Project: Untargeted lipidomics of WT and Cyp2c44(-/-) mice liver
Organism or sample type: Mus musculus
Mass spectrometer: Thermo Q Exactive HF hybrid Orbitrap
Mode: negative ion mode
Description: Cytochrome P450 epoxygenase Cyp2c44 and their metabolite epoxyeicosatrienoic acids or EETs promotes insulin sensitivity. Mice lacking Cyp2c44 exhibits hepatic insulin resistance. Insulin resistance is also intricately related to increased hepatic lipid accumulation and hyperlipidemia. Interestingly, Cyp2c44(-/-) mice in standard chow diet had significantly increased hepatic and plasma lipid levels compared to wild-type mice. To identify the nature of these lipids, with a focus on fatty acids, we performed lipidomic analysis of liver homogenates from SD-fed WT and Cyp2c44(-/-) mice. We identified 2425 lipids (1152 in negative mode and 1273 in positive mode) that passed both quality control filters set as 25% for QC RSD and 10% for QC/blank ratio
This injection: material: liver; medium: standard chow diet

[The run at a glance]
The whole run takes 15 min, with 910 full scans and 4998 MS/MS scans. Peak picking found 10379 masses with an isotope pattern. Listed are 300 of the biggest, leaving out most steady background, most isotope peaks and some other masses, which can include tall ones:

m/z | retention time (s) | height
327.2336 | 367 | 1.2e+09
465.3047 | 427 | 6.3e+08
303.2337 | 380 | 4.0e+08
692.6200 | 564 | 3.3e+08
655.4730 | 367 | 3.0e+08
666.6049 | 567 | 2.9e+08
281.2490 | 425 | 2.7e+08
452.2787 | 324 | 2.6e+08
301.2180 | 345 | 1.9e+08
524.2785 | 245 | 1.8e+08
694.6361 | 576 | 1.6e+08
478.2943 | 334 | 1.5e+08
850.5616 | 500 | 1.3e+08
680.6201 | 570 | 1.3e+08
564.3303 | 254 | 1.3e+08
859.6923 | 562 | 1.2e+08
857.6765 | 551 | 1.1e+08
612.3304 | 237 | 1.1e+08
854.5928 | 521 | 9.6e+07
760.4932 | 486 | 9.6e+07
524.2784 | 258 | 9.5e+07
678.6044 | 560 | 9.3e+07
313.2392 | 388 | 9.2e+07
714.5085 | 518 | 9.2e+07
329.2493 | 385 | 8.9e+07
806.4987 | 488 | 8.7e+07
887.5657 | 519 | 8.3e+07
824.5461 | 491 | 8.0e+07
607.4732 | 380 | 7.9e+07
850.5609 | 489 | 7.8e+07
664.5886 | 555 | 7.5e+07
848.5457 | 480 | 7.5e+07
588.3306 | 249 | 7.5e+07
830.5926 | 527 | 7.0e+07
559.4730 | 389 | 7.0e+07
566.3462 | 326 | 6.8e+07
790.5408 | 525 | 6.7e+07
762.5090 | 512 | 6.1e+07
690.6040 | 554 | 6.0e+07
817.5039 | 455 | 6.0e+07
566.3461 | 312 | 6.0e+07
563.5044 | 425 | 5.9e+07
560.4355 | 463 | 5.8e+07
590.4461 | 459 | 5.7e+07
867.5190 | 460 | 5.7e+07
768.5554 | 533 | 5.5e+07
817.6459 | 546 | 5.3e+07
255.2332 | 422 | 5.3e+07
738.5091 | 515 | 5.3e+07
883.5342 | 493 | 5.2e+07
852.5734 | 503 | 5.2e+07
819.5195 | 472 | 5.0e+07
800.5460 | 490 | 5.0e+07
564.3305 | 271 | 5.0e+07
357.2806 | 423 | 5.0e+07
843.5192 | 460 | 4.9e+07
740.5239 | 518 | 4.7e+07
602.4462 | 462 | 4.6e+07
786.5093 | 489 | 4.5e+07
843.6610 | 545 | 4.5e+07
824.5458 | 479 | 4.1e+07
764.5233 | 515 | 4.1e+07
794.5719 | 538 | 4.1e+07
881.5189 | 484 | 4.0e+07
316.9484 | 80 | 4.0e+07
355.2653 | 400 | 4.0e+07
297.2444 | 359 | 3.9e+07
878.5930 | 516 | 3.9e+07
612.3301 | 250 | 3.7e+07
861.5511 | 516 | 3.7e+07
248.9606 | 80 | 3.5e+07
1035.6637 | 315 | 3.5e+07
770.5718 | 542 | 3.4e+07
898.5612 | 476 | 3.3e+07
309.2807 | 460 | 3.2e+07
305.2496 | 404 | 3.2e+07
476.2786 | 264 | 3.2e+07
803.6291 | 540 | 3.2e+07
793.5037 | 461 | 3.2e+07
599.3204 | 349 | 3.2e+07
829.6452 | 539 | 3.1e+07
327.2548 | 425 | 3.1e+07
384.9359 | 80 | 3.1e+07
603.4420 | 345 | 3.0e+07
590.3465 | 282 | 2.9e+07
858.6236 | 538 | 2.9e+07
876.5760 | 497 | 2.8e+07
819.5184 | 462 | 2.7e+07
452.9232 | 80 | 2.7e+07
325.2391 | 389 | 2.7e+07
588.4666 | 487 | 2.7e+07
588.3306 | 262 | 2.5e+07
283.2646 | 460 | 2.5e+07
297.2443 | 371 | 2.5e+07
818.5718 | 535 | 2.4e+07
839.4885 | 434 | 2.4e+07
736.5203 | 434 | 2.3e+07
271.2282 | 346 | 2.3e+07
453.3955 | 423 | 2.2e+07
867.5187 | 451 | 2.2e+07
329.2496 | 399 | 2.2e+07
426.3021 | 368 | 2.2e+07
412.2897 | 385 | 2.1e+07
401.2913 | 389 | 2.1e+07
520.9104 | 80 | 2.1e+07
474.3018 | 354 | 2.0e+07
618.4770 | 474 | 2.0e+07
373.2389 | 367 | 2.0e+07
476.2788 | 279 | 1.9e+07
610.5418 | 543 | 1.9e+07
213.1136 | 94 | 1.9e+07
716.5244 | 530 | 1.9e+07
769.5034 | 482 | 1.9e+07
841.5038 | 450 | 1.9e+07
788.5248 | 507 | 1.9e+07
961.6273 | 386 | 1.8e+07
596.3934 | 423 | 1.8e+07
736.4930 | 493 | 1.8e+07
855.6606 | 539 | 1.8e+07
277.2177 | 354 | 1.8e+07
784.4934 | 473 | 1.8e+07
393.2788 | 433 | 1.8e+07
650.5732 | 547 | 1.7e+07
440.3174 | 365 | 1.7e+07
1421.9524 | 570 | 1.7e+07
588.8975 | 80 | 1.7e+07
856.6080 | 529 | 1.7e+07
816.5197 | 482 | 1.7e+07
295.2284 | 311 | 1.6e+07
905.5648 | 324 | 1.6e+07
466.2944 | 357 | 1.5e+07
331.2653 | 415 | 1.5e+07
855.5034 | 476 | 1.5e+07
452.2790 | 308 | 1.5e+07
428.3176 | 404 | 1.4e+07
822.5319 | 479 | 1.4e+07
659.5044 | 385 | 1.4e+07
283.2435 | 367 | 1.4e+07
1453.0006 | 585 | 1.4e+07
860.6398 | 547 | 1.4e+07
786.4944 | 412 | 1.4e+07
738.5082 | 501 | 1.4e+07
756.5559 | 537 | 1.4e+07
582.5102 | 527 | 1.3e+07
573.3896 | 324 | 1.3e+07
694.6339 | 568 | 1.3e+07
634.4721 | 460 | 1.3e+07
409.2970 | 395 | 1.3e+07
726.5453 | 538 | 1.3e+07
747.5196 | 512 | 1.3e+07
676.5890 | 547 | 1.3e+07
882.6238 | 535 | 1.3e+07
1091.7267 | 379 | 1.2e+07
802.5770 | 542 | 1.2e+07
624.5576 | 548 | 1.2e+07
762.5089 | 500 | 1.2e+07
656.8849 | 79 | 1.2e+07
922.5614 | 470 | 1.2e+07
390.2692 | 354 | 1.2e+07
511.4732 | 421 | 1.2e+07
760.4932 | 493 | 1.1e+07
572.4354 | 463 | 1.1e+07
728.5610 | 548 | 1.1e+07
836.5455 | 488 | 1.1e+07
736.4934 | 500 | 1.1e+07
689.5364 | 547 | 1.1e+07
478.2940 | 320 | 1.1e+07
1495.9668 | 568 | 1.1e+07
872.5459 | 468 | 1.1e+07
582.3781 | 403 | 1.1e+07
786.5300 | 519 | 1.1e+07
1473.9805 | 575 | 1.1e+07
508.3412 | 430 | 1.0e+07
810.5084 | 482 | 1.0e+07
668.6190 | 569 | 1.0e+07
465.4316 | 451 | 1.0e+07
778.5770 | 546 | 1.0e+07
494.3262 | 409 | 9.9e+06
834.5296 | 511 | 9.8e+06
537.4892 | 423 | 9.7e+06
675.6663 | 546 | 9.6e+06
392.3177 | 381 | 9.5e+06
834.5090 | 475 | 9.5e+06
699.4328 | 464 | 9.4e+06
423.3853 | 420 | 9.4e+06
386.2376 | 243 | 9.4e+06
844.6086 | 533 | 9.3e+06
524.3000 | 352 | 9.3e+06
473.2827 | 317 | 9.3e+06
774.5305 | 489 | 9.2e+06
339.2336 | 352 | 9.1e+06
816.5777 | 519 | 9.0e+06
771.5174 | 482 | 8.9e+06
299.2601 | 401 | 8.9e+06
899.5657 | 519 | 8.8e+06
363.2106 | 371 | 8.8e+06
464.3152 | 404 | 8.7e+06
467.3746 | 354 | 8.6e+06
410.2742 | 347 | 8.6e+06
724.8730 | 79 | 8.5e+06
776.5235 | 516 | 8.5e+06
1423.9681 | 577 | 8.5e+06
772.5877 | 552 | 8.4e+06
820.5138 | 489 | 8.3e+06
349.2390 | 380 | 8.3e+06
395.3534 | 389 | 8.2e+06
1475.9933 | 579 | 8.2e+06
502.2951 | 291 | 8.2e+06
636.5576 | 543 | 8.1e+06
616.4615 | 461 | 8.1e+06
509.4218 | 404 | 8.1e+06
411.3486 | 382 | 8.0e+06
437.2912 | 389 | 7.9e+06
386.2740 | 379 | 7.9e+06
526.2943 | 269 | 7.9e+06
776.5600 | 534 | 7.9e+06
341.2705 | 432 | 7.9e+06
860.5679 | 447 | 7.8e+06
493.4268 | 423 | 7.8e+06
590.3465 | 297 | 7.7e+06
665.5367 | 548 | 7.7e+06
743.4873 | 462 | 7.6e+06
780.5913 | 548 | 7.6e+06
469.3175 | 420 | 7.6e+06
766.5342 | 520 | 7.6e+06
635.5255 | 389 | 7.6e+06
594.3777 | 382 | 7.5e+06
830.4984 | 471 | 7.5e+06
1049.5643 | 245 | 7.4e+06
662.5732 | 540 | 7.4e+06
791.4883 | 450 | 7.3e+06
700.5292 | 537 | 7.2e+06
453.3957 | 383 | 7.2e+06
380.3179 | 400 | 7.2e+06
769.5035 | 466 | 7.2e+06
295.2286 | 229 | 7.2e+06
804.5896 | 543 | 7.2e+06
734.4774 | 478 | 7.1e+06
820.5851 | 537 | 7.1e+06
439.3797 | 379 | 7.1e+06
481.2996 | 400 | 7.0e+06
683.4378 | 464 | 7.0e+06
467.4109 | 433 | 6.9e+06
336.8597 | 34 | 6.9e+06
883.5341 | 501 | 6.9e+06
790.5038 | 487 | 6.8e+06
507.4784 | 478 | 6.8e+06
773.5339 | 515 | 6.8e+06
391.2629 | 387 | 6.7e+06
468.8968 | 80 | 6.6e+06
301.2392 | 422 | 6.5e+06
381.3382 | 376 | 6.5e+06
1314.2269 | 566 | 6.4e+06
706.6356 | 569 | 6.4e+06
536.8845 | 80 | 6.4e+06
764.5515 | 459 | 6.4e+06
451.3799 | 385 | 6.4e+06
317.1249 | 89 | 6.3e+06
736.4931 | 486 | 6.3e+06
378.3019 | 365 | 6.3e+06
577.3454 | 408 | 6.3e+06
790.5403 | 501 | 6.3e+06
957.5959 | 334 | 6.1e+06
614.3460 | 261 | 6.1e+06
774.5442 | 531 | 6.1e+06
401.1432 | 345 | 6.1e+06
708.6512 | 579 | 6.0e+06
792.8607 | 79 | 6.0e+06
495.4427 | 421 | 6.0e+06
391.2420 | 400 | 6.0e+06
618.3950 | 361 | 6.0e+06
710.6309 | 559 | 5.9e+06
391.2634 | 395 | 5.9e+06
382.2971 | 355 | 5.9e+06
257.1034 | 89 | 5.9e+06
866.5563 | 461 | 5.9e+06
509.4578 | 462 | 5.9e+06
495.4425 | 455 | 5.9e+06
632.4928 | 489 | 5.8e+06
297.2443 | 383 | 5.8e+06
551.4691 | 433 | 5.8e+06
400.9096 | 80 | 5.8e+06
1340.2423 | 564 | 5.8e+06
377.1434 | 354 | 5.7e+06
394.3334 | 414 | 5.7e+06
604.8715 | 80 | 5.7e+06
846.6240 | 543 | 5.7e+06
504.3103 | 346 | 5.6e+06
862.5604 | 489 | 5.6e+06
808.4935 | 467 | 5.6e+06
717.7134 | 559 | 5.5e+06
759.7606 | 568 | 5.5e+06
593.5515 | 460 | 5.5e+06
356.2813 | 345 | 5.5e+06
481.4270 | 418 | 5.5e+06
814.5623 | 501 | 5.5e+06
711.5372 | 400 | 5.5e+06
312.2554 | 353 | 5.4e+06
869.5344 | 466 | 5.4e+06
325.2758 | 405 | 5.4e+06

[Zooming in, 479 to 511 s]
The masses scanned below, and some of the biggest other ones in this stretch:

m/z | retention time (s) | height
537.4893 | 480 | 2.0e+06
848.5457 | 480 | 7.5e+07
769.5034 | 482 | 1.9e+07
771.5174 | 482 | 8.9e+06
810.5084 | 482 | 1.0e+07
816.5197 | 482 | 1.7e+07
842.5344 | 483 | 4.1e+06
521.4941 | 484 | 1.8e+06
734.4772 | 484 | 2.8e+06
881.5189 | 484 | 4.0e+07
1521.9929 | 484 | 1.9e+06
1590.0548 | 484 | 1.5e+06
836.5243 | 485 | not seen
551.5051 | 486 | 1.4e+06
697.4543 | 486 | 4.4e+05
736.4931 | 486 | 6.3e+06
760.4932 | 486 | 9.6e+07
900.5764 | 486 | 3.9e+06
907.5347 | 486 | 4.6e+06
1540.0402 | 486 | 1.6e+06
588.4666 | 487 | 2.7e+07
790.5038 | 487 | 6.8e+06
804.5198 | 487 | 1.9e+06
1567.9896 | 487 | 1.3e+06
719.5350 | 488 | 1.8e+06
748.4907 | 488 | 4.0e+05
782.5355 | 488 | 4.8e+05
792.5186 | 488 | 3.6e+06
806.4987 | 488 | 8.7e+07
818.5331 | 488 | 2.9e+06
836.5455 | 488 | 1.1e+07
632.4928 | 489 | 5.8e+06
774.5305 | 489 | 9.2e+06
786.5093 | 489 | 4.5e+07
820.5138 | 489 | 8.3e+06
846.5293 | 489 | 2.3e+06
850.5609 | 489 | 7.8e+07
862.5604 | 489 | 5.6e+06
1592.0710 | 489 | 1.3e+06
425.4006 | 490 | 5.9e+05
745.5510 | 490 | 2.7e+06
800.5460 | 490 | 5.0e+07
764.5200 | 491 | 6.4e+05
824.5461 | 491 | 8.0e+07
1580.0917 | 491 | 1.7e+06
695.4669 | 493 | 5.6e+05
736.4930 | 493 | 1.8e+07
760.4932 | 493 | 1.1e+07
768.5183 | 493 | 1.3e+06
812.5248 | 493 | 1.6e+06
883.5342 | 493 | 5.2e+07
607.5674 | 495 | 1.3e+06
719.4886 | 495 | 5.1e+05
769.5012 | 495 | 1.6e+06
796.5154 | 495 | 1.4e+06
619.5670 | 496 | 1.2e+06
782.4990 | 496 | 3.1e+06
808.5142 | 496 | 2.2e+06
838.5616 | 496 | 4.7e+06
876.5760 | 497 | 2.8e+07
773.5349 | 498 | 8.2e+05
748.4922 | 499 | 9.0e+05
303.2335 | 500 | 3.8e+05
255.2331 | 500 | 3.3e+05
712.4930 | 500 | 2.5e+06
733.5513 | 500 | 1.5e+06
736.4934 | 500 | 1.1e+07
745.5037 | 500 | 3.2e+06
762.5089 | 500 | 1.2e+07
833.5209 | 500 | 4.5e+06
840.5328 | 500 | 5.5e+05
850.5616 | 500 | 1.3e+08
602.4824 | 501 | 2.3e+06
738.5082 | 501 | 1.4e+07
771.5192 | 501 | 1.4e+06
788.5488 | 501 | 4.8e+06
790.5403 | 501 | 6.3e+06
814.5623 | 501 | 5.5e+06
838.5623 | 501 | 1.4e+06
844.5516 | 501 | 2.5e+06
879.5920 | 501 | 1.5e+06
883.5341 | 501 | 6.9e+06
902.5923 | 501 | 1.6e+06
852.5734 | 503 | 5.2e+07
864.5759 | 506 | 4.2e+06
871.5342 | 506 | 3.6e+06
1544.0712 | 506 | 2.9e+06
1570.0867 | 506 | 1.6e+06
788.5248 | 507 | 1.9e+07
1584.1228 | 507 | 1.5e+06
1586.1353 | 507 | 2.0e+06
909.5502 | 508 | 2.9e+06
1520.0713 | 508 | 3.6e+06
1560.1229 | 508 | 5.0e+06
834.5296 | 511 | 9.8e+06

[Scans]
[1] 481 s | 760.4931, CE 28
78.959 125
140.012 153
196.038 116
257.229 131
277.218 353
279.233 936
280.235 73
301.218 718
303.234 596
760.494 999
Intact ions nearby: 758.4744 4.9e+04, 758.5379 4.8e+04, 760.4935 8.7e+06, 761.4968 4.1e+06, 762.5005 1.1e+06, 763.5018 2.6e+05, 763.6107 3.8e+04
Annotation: phosphatidylethanolamine; PE 38:7; C43H72NO8P; [M-H]-.
Assigned peaks:
78.959 O3P-
140.012 C2H7NO4P-
196.038 C5H11NO5P-
257.229 C19H29-
277.218 C18H29O2-
279.233 C18H31O2-
301.218 C20H29O2-
303.234 C20H31O2-
760.494 C43H71NO8P- precursor

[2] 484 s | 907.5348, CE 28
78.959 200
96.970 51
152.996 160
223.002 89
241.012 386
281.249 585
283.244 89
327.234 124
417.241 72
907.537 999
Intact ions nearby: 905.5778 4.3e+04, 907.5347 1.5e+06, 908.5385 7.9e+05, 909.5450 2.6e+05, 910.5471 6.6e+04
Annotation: Fragments are those of a phosphatidylinositol. Mass fits PI 18:1_22:6, C49H81O13P, as [M-H]-. Chain lengths come from the fragments; sn-positions and double-bond positions are open.
Assigned peaks:
78.959 O3P-
96.970 H2O4P-
152.996 C3H6O5P-
223.002 C6H8O7P-
241.012 C6H10O8P-
281.249 C18H33O2-
283.244 C21H31-
327.234 C22H31O2-
417.241 C21H38O6P-
907.537 C49H80O13P- precursor

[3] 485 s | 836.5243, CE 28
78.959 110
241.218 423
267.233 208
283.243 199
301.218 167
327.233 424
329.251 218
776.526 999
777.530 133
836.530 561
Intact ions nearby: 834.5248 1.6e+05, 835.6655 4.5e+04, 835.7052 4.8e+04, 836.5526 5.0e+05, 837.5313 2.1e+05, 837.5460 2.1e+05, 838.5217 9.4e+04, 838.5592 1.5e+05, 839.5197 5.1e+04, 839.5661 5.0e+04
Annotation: [M-H]- of PE 22:5_22:6, C49H76NO8P (rule-based lipid annotation). Chain lengths come from the fragments; sn-positions and double-bond positions are open.
Assigned peaks:
78.959 O3P-
241.218 C15H29O2-
267.233 C17H31O2-
283.243 C21H31-
301.218 C20H29O2-
327.233 C22H31O2-
836.530 C49H75NO8P- precursor

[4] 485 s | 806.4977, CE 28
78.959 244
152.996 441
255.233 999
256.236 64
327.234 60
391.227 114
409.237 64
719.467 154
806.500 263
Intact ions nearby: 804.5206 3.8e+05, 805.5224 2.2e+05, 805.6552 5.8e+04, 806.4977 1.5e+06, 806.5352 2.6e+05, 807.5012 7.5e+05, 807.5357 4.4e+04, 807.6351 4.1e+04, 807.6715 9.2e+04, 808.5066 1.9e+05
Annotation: PS 16:0_22:6, C44H74NO10P, [M-H]-; phosphatidylserine by its class-specific fragments.
Assigned peaks:
78.959 O3P-
152.996 C3H6O5P-
255.233 C16H31O2-
327.234 C22H31O2-
391.227 C19H36O6P-
409.237 C19H38O7P-
719.467 C41H68O8P- (loss of C3H5NO2)
806.500 C44H73NO10P- precursor

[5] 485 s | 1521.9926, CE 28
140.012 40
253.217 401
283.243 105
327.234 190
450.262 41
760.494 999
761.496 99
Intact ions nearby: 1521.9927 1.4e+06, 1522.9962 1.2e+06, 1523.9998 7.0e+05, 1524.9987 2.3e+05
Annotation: Appears at about the same time as scan 1, and the two masses fit one molecule, C43H72NO8P, as [M-H]- there and [2M-H]- here. So this ion is probably C86H143N2O16P2-.

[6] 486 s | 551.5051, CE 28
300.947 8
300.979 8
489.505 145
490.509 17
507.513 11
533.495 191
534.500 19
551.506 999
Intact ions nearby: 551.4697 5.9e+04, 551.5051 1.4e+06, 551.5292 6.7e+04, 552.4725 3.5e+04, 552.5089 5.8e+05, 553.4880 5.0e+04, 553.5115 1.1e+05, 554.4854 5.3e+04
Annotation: Likely formula C35H68O4 ([M-H]-, ion C35H67O4-). (p = 0.98). Likely class: Fatty Acyls.
Assigned peaks:
489.505 C34H65O- (loss of CH2O3)
533.495 C35H65O3- (loss of H2O)
551.506 C35H67O4- precursor
Possible structures for C35H68O4 [M-H]- (probability):
pentatriacontanedioic acid, O=C(O)CCCCCCCCCCCCCCCCCCCCCCCCCCCCCCCCCC(=O)O: 45%
4-(5,9-diethyl-7-methyltridecan-7-yl)heptadecanedioic acid, CCCCC(CC)CC(C)(CC(CC)CCCC)C(CCCCCCCCCCCCC(=O)O)CCC(=O)O: 6%
2,2-bis(11-methyldodecyl)nonanedioic acid, CC(C)CCCCCCCCCCC(CCCCCCCCCCC(C)C)(CCCCCCC(=O)O)C(=O)O: 5%
2,2-bis(12-methyltridecyl)heptanedioic acid, CC(C)CCCCCCCCCCCC(CCCCCCCCCCCC(C)C)(CCCCC(=O)O)C(=O)O: 4%
4-(5,9-diethyltridecan-7-yl)octadecanedioic acid, CCCCC(CC)CC(CC(CC)CCCC)C(CCCCCCCCCCCCCC(=O)O)CCC(=O)O: 4%
none of these: 36%

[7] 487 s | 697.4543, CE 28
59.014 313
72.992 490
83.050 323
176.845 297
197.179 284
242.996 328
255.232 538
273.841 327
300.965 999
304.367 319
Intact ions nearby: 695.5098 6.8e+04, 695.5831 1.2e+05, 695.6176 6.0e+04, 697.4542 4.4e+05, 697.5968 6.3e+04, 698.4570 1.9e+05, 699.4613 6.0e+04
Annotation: Best ion formula, uncertain: C38H65O11-. A better scan would help confirm this. Much of the strong signal is not assigned to this ion.

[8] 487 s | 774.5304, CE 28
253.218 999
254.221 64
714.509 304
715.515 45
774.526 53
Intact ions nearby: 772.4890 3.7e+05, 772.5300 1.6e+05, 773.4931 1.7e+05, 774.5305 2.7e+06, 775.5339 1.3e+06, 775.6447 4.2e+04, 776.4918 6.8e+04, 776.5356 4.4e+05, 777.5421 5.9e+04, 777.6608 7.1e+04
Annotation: phosphatidylcholine; PC 16:1_16:1; C40H76NO8P; [M+HCOO]-.
Assigned peaks:
253.218 C16H29O2-
714.509 C39H73NO8P- (loss of C2H4O2)
774.526 C41H77NO10P- precursor

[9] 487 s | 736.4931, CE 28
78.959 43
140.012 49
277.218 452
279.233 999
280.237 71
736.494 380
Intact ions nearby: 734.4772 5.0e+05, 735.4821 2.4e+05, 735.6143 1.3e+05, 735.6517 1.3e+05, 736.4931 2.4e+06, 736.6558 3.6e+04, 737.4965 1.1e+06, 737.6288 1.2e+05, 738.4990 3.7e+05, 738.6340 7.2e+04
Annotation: Lipid: PE 18:2_18:3 (C41H72NO8P, [M-H]-). Double-bond positions are not determined.
Assigned peaks:
78.959 O3P-
140.012 C2H7NO4P-
277.218 C18H29O2-
279.233 C18H31O2-
736.494 C41H71NO8P- precursor

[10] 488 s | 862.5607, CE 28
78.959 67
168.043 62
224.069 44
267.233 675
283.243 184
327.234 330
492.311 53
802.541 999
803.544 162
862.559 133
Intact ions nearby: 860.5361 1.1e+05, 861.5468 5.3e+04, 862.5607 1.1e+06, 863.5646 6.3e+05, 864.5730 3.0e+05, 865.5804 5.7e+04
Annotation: Fragments are those of a phosphatidylcholine. Mass fits PC 17:1_22:6, C47H80NO8P, as [M+HCOO]-. Double-bond positions are not determined.
Assigned peaks:
78.959 O3P-
168.043 C4H11NO4P-
224.069 C7H15NO5P-
267.233 C17H31O2-
283.243 C21H31-
327.234 C22H31O2-
492.311 C24H47NO7P-
802.541 C46H77NO8P- (loss of C2H4O2)
862.559 C48H81NO10P- precursor

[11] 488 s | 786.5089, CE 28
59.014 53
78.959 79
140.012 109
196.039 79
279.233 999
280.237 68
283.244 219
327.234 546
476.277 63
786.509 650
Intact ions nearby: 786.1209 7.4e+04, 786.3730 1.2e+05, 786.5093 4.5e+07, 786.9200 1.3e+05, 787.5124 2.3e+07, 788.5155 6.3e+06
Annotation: The fragments point to phosphatidylethanolamine: PE 18:2_22:6, C45H74NO8P, [M-H]-. Double-bond positions are not determined.
Assigned peaks:
59.014 C2H3O2-
78.959 O3P-
140.012 C2H7NO4P-
196.039 C5H11NO5P-
279.233 C18H31O2-
283.244 C21H31-
327.234 C22H31O2-
786.509 C45H73NO8P- precursor

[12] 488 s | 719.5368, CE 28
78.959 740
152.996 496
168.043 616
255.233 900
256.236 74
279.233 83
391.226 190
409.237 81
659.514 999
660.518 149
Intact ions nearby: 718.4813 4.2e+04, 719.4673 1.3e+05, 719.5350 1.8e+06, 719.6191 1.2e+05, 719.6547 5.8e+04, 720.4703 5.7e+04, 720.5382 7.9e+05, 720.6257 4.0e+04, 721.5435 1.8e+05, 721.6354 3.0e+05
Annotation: Lipid: SM 32:1;O2 (C37H75N2O6P, [M+HCOO]-).
Assigned peaks:
78.959 O3P-
152.996 C3H6O5P-
168.043 C4H11NO4P-
255.233 C16H31O2-
279.233 C18H31O2-
391.226 C19H36O6P-
409.237 C19H38O7P-
659.514 C36H72N2O6P- (loss of C2H4O2)

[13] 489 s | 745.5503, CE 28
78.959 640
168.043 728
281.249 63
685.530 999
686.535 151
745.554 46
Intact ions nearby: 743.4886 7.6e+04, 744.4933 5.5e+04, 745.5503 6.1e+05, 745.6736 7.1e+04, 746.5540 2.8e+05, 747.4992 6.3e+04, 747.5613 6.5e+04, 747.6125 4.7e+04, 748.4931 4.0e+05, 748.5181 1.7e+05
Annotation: sphingomyelin; SM 34:2;O2; C39H77N2O6P; [M+HCOO]-.
Assigned peaks:
78.959 O3P-
168.043 C4H11NO4P-
281.249 C18H33O2-
685.530 C38H74N2O6P- (loss of C2H4O2)
745.554 C40H78N2O8P- precursor

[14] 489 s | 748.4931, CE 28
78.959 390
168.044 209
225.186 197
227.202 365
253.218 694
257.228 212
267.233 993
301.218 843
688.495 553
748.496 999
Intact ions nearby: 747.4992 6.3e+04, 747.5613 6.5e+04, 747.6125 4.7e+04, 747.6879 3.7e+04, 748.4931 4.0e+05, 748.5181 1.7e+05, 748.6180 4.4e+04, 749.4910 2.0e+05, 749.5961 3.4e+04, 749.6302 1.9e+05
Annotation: Lipid: PE 17:1_20:5 (C42H72NO8P, [M-H]-).
Assigned peaks:
78.959 O3P-
168.044 C4H11NO4P-
225.186 C14H25O2-
227.202 C14H27O2-
253.218 C16H29O2-
257.228 C19H29-
267.233 C17H31O2-
301.218 C20H29O2-
748.496 C42H71NO8P- precursor

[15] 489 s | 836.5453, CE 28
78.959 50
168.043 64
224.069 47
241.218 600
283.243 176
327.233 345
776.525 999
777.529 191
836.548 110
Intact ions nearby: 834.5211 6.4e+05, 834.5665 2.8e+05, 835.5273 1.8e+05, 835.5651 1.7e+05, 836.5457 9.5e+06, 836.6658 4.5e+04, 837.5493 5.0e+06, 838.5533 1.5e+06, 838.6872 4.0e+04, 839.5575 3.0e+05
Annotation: PC 15:0_22:6, C45H78NO8P, [M+HCOO]-; phosphatidylcholine by its class-specific fragments.
Assigned peaks:
78.959 O3P-
168.043 C4H11NO4P-
224.069 C7H15NO5P-
241.218 C15H29O2-
283.243 C21H31-
327.233 C22H31O2-
776.525 C44H75NO8P- (loss of C2H4O2)
836.548 C46H79NO10P- precursor

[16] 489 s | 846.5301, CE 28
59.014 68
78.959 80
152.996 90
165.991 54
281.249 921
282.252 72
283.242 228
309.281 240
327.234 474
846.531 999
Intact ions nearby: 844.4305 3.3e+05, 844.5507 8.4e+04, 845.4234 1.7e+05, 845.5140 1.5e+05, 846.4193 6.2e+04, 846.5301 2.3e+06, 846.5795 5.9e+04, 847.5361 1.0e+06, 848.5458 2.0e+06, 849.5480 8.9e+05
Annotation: Ion formula C45H78NNaO10P-; adduct and structure open. This ion alone may not settle the call. (p = 0.98).
Assigned peaks:
59.014 C2H3O2-
78.959 O3P-
165.991 C3H5NO5P-
281.249 C18H33O2-
283.242 C21H31-
309.281 C20H37O2-
327.234 C22H31O2-
846.531 C45H78NNaO10P- precursor

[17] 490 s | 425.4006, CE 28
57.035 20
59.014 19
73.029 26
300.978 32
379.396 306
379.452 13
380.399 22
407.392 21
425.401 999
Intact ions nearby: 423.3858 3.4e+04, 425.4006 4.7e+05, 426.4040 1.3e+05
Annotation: Ion formula C27H53O3-; adduct and structure open. (p = 1.00).
Assigned peaks:
57.035 C3H5O-
59.014 C2H3O2-
73.029 C3H5O2-
379.396 C26H51O- (loss of CH2O2)
425.401 C27H53O3- precursor

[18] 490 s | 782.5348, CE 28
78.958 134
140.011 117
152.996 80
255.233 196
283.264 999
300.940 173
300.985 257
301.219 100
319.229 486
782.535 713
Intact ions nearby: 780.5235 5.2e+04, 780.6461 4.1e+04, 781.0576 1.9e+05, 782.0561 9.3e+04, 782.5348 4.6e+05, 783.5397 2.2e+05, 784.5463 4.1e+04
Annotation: [M-H]- of PE 38:4;O, C43H78NO9P. (p = 0.91).
Assigned peaks:
78.958 O3P-
140.011 C2H7NO4P-
152.996 C3H6O5P-
255.233 C16H31O2-
283.264 C18H35O2-
301.219 C20H29O2-
319.229 C20H31O3-
782.535 C43H77NO9P- precursor

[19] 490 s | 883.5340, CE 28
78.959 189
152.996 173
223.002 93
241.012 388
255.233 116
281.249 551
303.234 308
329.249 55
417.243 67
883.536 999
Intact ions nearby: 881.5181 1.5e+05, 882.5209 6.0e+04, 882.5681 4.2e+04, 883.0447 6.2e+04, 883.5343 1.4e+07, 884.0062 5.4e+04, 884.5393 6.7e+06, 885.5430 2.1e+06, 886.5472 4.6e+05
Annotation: [M-H]- of PI 18:1_20:4, C47H81O13P (rule-based lipid annotation). Chain lengths come from the fragments; sn-positions and double-bond positions are open.
Assigned peaks:
78.959 O3P-
152.996 C3H6O5P-
223.002 C6H8O7P-
241.012 C6H10O8P-
255.233 C16H31O2-
281.249 C18H33O2-
303.234 C20H31O2-
329.249 C22H33O2-
883.536 C47H80O13P- precursor

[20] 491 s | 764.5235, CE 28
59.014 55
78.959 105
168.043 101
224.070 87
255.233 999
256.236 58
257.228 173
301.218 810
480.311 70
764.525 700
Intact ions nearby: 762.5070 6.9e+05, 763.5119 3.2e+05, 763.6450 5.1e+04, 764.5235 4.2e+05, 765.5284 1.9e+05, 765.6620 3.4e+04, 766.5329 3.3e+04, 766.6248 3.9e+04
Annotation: Ion formula C43H75NO8P-; adduct and structure open. (p = 1.00). Likely class: Glycerophospholipids.
Assigned peaks:
59.014 C2H3O2-
78.959 O3P-
168.043 C4H11NO4P-
224.070 C7H15NO5P-
255.233 C16H31O2-
257.228 C19H29-
301.218 C20H29O2-
480.311 C23H47NO7P-
764.525 C43H75NO8P- precursor

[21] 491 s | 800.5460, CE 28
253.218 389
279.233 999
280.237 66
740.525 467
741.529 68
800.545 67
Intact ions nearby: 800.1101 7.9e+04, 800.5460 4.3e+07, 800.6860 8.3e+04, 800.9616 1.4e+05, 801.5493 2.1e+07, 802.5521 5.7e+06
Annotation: Level 3: PC 16:1_18:2 | C42H78NO8P | [M+HCOO]-. Double-bond positions are not determined.
Assigned peaks:
253.218 C16H29O2-
279.233 C18H31O2-
740.525 C41H75NO8P- (loss of C2H4O2)
800.545 C43H79NO10P- precursor

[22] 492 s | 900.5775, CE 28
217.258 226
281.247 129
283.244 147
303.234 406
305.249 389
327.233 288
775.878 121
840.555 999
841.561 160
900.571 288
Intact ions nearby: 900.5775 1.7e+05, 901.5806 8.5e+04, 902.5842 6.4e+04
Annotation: PC 20:3_22:6, C50H82NO8P, [M+HCOO]-; phosphatidylcholine by its class-specific fragments. Double-bond positions are not determined.
Assigned peaks:
283.244 C21H31-
303.234 C20H31O2-
305.249 C20H33O2-
327.233 C22H31O2-
840.555 C49H79NO8P- (loss of C2H4O2)
900.571 C51H83NO10P- precursor

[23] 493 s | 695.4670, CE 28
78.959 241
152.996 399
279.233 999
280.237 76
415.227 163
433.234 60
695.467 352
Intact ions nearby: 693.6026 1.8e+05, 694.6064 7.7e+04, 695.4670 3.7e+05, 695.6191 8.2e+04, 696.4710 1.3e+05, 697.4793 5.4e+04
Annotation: phosphatidic acid; PA 18:2_18:2; C39H69O8P; [M-H]-. Double-bond positions are not determined.
Assigned peaks:
78.959 O3P-
152.996 C3H6O5P-
279.233 C18H31O2-
415.227 C21H36O6P-
695.467 C39H68O8P- precursor

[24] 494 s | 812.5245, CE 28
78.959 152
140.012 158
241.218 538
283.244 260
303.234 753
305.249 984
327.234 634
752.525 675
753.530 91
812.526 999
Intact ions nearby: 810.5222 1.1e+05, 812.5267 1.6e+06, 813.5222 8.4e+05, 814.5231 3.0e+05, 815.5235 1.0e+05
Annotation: [M-H]- of PE 20:3_22:6, C47H76NO8P (rule-based lipid annotation). Double-bond positions are not determined.
Assigned peaks:
78.959 O3P-
140.012 C2H7NO4P-
241.218 C15H29O2-
283.244 C21H31-
303.234 C20H31O2-
305.249 C20H33O2-
327.234 C22H31O2-
812.526 C47H75NO8P- precursor

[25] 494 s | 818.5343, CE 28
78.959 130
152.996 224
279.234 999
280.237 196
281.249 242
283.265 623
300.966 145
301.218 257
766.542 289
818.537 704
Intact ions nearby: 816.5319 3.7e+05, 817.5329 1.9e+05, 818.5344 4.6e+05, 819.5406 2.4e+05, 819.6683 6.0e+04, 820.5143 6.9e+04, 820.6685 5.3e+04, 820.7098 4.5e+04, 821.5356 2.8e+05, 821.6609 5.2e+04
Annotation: Best ion formula, uncertain: C46H77NO9P-. This ion alone may not settle the call. (p = 0.87).
Assigned peaks:
78.959 O3P-
152.996 C3H6O5P-
279.234 C18H31O2-
281.249 C18H33O2-
283.265 C18H35O2-
301.218 C20H29O2-
818.537 C46H77NO9P- precursor

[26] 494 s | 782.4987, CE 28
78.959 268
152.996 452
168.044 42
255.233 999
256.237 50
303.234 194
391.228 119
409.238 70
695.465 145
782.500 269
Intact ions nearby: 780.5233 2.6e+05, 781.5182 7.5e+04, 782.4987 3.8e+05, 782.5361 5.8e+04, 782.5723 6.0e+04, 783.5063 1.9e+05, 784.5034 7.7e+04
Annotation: Fragments are those of a phosphatidylserine. Mass fits PS 16:0_20:4, C42H74NO10P, as [M-H]-. Double-bond positions are not determined.
Assigned peaks:
78.959 O3P-
152.996 C3H6O5P-
168.044 C4H11NO4P-
255.233 C16H31O2-
303.234 C20H31O2-
695.465 C39H68O8P- (loss of C3H5NO2)
782.500 C42H73NO10P- precursor

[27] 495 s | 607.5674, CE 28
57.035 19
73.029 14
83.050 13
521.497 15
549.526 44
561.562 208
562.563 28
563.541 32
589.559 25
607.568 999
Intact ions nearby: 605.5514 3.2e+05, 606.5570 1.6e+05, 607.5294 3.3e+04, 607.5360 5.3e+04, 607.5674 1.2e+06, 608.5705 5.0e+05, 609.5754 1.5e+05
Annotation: Ion formula C39H75O4-; adduct and structure open. (p = 0.99).
Assigned peaks:
57.035 C3H5O-
73.029 C3H5O2-
83.050 C5H7O-
549.526 C36H69O3- (loss of C3H6O)
561.562 C38H73O2- (loss of CH2O2)
563.541 C37H71O3- (loss of C2H4O)
589.559 C39H73O3- (loss of H2O)
607.568 C39H75O4- precursor

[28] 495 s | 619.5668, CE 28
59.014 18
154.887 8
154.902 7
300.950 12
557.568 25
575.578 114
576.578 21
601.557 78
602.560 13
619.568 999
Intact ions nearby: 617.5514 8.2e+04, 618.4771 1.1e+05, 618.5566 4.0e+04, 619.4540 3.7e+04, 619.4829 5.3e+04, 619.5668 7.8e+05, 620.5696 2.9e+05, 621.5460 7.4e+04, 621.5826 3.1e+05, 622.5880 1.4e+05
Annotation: Likely formula C40H76O4 ([M-H]-, ion C40H75O4-). (p = 0.78). Likely class: Fatty Acyls.
Assigned peaks:
59.014 C2H3O2-
557.568 C39H73O- (loss of CH2O3)
575.578 C39H75O2- (loss of CO2)
601.557 C40H73O3- (loss of H2O)
619.568 C40H75O4- precursor

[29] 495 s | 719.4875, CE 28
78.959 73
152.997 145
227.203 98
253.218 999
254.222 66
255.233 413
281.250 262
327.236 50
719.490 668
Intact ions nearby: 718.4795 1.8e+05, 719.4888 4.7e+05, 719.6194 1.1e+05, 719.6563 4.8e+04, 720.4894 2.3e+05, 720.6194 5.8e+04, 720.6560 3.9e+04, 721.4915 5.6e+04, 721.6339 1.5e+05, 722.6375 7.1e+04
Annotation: The fragments point to phosphatidylglycerol (or its isomer BMP): PG 16:0_16:1, C38H73O10P, [M-H]-. Chain lengths come from the fragments; sn-positions and double-bond positions are open.
Assigned peaks:
78.959 O3P-
152.997 C3H6O5P-
227.203 C14H27O2-
253.218 C16H29O2-
255.233 C16H31O2-
281.250 C18H33O2-
719.490 C38H72O10P- precursor

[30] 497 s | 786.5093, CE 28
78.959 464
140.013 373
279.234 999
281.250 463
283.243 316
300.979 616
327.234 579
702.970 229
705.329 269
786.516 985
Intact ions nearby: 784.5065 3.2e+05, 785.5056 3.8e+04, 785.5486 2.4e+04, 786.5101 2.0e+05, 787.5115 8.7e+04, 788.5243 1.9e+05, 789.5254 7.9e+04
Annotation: PE 18:2_22:6, C45H74NO8P, [M-H]-; phosphatidylethanolamine by its class-specific fragments. Chain lengths come from the fragments; sn-positions and double-bond positions are open.
Assigned peaks:
78.959 O3P-
140.013 C2H7NO4P-
279.234 C18H31O2-
281.250 C18H33O2-
283.243 C21H31-
327.234 C22H31O2-
786.516 C45H73NO8P- precursor

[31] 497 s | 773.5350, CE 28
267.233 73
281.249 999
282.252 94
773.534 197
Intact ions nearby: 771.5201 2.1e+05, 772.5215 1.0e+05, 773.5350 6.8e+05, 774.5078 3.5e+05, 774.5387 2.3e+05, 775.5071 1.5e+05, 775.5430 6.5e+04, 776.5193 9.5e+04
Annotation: phosphatidylglycerol (or its isomer BMP); PG 18:1_18:1; C42H79O10P; [M-H]-. Double-bond positions are not determined.
Assigned peaks:
267.233 C17H31O2-
281.249 C18H33O2-
773.534 C42H78O10P- precursor

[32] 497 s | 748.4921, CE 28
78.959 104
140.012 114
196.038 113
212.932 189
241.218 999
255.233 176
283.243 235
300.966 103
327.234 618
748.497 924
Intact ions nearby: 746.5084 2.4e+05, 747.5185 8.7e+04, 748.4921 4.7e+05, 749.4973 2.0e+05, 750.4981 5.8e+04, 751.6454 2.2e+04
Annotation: PE 15:0_22:6, C42H72NO8P, [M-H]-; phosphatidylethanolamine by its class-specific fragments.
Assigned peaks:
78.959 O3P-
140.012 C2H7NO4P-
196.038 C5H11NO5P-
241.218 C15H29O2-
255.233 C16H31O2-
283.243 C21H31-
327.234 C22H31O2-
748.497 C42H71NO8P- precursor

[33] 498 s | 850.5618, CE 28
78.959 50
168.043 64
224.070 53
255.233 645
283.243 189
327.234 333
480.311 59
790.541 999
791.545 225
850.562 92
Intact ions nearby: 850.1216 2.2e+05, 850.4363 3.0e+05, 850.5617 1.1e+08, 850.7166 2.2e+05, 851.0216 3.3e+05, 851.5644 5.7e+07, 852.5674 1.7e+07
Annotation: The fragments point to phosphatidylcholine: PC 16:0_22:6, C46H80NO8P, [M+HCOO]-.
Assigned peaks:
78.959 O3P-
168.043 C4H11NO4P-
224.070 C7H15NO5P-
255.233 C16H31O2-
283.243 C21H31-
327.234 C22H31O2-
790.541 C45H77NO8P- (loss of C2H4O2)
850.562 C47H81NO10P- precursor

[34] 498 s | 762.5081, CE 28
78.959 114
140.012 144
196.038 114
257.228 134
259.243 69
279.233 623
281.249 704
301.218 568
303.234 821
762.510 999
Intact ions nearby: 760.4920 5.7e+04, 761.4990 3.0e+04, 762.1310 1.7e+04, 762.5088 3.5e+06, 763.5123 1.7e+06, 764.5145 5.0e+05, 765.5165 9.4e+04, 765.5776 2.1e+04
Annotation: phosphatidylethanolamine; PE 38:6; C43H74NO8P; [M-H]-. Sum composition; the individual chains are not resolved.
Assigned peaks:
78.959 O3P-
140.012 C2H7NO4P-
196.038 C5H11NO5P-
257.228 C19H29-
259.243 C19H31-
279.233 C18H31O2-
281.249 C18H33O2-
301.218 C20H29O2-
303.234 C20H31O2-
762.510 C43H73NO8P- precursor

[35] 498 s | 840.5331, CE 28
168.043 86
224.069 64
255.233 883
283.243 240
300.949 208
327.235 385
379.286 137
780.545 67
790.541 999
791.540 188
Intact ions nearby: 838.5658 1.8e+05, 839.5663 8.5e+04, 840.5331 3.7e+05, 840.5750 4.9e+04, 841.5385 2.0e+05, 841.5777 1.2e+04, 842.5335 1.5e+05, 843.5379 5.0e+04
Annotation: Comes out with scan 33, and the two masses fit one molecule, C46H80NO8P, as [M+HCOO]- there and [M+Cl]- here. The ion is then C46H80ClNO8P-.
Assigned peaks:
255.233 C16H31O2-
283.243 C21H31-
379.286 C23H39O4-

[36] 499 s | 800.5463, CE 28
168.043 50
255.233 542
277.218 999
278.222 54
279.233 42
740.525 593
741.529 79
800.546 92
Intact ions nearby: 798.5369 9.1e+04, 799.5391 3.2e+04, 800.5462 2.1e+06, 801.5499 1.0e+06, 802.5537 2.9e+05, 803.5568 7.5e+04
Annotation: Fragments are those of a phosphatidylcholine. Mass fits PC 16:0_18:3, C42H78NO8P, as [M+HCOO]-.
Assigned peaks:
168.043 C4H11NO4P-
255.233 C16H31O2-
277.218 C18H29O2-
279.233 C18H31O2-
740.525 C41H75NO8P- (loss of C2H4O2)
800.546 C43H79NO10P- precursor

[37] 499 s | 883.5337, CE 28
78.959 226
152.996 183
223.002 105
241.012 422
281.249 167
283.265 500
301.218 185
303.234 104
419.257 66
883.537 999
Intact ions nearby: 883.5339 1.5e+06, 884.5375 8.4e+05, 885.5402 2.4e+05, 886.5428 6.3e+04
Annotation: [M-H]- of PI 38:5, C47H81O13P (rule-based lipid annotation). Sum composition; the individual chains are not resolved.
Assigned peaks:
78.959 O3P-
152.996 C3H6O5P-
223.002 C6H8O7P-
241.012 C6H10O8P-
281.249 C18H33O2-
283.265 C18H35O2-
301.218 C20H29O2-
303.234 C20H31O2-
419.257 C21H40O6P-
883.537 C47H80O13P- precursor

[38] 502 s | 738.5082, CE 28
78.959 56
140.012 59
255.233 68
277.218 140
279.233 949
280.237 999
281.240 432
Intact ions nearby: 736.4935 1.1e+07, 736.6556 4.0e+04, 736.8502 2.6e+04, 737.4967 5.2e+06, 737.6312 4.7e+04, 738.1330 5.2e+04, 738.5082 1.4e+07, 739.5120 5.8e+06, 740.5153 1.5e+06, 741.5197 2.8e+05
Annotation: PE 18:2_18:2, C41H74NO8P, [M-H]-; phosphatidylethanolamine by its class-specific fragments. Chain lengths come from the fragments; sn-positions and double-bond positions are open.
Assigned peaks:
78.959 O3P-
140.012 C2H7NO4P-
255.233 C16H31O2-
277.218 C18H29O2-
279.233 C18H31O2-

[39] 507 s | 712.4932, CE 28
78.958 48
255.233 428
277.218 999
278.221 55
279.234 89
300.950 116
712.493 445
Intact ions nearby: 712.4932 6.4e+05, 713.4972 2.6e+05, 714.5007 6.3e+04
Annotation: phosphatidylethanolamine; PE 16:0_18:3; C39H72NO8P; [M-H]-. Chain lengths come from the fragments; sn-positions and double-bond positions are open.
Assigned peaks:
78.958 O3P-
255.233 C16H31O2-
277.218 C18H29O2-
279.234 C18H31O2-
712.493 C39H71NO8P- precursor

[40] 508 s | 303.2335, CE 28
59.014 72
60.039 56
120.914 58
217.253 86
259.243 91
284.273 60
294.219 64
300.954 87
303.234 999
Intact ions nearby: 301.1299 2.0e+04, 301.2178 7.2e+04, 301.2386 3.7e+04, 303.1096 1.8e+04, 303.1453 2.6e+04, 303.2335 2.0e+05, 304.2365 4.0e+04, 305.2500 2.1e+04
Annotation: Best ion formula, uncertain: C20H31O2-. Possibly formed in the source.

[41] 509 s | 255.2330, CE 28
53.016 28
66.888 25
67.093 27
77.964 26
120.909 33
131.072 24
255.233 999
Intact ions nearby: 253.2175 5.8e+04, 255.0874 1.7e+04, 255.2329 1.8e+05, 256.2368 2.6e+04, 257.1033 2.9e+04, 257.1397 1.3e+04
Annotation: Best ion formula, uncertain: C16H31O2-. Possibly formed in the source.

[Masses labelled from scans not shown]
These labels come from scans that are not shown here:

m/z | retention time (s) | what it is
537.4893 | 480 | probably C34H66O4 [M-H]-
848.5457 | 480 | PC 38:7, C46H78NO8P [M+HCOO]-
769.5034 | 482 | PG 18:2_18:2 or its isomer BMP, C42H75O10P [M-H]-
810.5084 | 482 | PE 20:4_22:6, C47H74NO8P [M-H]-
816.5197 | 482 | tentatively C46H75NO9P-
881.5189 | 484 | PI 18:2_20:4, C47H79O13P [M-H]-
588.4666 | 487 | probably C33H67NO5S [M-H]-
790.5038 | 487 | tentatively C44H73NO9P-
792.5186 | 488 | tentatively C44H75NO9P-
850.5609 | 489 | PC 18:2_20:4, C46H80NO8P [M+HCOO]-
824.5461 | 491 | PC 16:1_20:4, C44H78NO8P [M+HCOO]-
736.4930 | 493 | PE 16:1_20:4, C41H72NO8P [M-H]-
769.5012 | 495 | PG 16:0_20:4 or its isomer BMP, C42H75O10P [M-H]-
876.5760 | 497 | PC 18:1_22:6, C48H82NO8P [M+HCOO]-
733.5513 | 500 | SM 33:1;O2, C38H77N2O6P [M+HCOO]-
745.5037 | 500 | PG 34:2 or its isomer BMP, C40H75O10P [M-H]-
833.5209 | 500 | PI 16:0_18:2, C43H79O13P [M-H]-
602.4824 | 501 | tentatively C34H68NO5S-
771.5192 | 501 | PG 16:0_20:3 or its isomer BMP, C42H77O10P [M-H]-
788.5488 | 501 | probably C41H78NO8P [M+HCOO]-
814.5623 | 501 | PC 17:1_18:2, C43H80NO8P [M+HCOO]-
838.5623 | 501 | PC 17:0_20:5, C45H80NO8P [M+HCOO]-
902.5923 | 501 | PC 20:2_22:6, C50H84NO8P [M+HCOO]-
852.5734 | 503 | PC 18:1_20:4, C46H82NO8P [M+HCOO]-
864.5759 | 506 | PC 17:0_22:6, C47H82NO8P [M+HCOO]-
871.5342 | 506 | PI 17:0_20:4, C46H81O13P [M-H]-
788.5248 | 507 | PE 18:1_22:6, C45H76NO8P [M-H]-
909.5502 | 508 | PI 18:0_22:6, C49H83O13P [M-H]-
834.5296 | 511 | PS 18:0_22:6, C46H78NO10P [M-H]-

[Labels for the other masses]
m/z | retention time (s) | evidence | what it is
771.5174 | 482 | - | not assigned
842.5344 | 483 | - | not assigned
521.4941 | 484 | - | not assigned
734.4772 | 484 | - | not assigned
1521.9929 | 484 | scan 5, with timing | probably [2M-H]- of the molecule that gives 760.4932 (PE 38:7)
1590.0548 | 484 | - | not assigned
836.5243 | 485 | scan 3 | PE 22:5_22:6, C49H76NO8P [M-H]- (not in the survey scan, so doubtful)
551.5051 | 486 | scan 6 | probably C35H68O4 [M-H]-
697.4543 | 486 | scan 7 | tentatively C38H65O11- (the spectrum may be mixed)
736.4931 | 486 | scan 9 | PE 18:2_18:3, C41H72NO8P [M-H]-
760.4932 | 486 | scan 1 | PE 38:7, C43H72NO8P [M-H]-
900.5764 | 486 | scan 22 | PC 20:3_22:6, C50H82NO8P [M+HCOO]-
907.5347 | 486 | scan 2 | PI 18:1_22:6, C49H81O13P [M-H]-
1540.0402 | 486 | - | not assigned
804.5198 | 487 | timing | probably [M+Na-2H]- of the molecule that gives 782.5355 (PE 38:4;O)
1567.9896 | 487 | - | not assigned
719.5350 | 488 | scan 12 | SM 32:1;O2, C37H75N2O6P [M+HCOO]-
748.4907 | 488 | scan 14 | PE 17:1_20:5, C42H72NO8P [M-H]-
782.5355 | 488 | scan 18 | PE 38:4;O, C43H78NO9P [M-H]-
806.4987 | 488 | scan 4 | PS 16:0_22:6, C44H74NO10P [M-H]-
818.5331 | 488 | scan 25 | tentatively C46H77NO9P-
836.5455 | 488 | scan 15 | PC 15:0_22:6, C45H78NO8P [M+HCOO]-
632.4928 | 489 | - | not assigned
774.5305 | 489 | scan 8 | PC 16:1_16:1, C40H76NO8P [M+HCOO]-
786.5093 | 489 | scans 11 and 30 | PE 18:2_22:6, C45H74NO8P [M-H]-
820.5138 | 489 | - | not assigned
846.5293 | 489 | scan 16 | probably C45H78NNaO10P-
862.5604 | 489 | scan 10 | PC 17:1_22:6, C47H80NO8P [M+HCOO]-
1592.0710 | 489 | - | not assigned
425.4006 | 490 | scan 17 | C27H53O3-
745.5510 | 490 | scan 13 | SM 34:2;O2, C39H77N2O6P [M+HCOO]-
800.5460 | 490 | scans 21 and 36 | PC 16:1_18:2, C42H78NO8P [M+HCOO]-
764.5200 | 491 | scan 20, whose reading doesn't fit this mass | not assigned
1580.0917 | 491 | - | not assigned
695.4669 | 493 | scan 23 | PA 18:2_18:2, C39H69O8P [M-H]-
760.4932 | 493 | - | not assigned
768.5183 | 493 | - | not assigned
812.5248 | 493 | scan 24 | PE 20:3_22:6, C47H76NO8P [M-H]-
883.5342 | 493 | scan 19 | PI 18:1_20:4, C47H81O13P [M-H]-
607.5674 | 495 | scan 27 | C39H75O4-
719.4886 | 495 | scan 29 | PG 16:0_16:1 or its isomer BMP, C38H73O10P [M-H]-
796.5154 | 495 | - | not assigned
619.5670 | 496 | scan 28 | probably C40H76O4 [M-H]-
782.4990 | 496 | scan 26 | PS 16:0_20:4, C42H74NO10P [M-H]-
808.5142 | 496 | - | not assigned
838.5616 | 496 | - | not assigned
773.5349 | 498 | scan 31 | PG 18:1_18:1 or its isomer BMP, C42H79O10P [M-H]-
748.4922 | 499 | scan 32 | PE 15:0_22:6, C42H72NO8P [M-H]-
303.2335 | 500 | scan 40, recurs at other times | tentatively C20H31O2- (perhaps background, or a peak's tail)
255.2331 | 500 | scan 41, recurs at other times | tentatively C16H31O2- (perhaps background, or a peak's tail)
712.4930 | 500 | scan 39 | PE 16:0_18:3, C39H72NO8P [M-H]-
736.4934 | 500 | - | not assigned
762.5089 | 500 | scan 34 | PE 38:6, C43H74NO8P [M-H]-
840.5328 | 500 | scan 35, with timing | probably [M+Cl]- of the molecule that gives 850.5616 (PC 16:0_22:6)
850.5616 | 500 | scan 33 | PC 16:0_22:6, C46H80NO8P [M+HCOO]-
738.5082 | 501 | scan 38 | PE 18:2_18:2, C41H74NO8P [M-H]-
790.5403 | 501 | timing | probably an in-source fragment of the molecule that gives 850.5616 (PC 16:0_22:6)
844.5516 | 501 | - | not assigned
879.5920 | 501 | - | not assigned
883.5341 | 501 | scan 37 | PI 38:5, C47H81O13P [M-H]-
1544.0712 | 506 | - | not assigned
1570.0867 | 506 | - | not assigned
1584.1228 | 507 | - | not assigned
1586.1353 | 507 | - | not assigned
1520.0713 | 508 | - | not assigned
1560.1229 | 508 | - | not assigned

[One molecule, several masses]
- At 486 s, 2 masses probably come from one molecule, PE 38:7 (C43H72NO8P): 760.4932 [M-H]- and 1521.9929 [2M-H]-.
- At 488 s, 2 masses probably come from one molecule, PE 38:4;O (C43H78NO9P): 782.5355 [M-H]- and 804.5198 [M+Na-2H]-.
- At 500 s, 3 masses probably come from one molecule, PC 16:0_22:6 (C46H80NO8P): 850.5616 [M+HCOO]-, 840.5328 [M+Cl]- and 790.5403 fragment.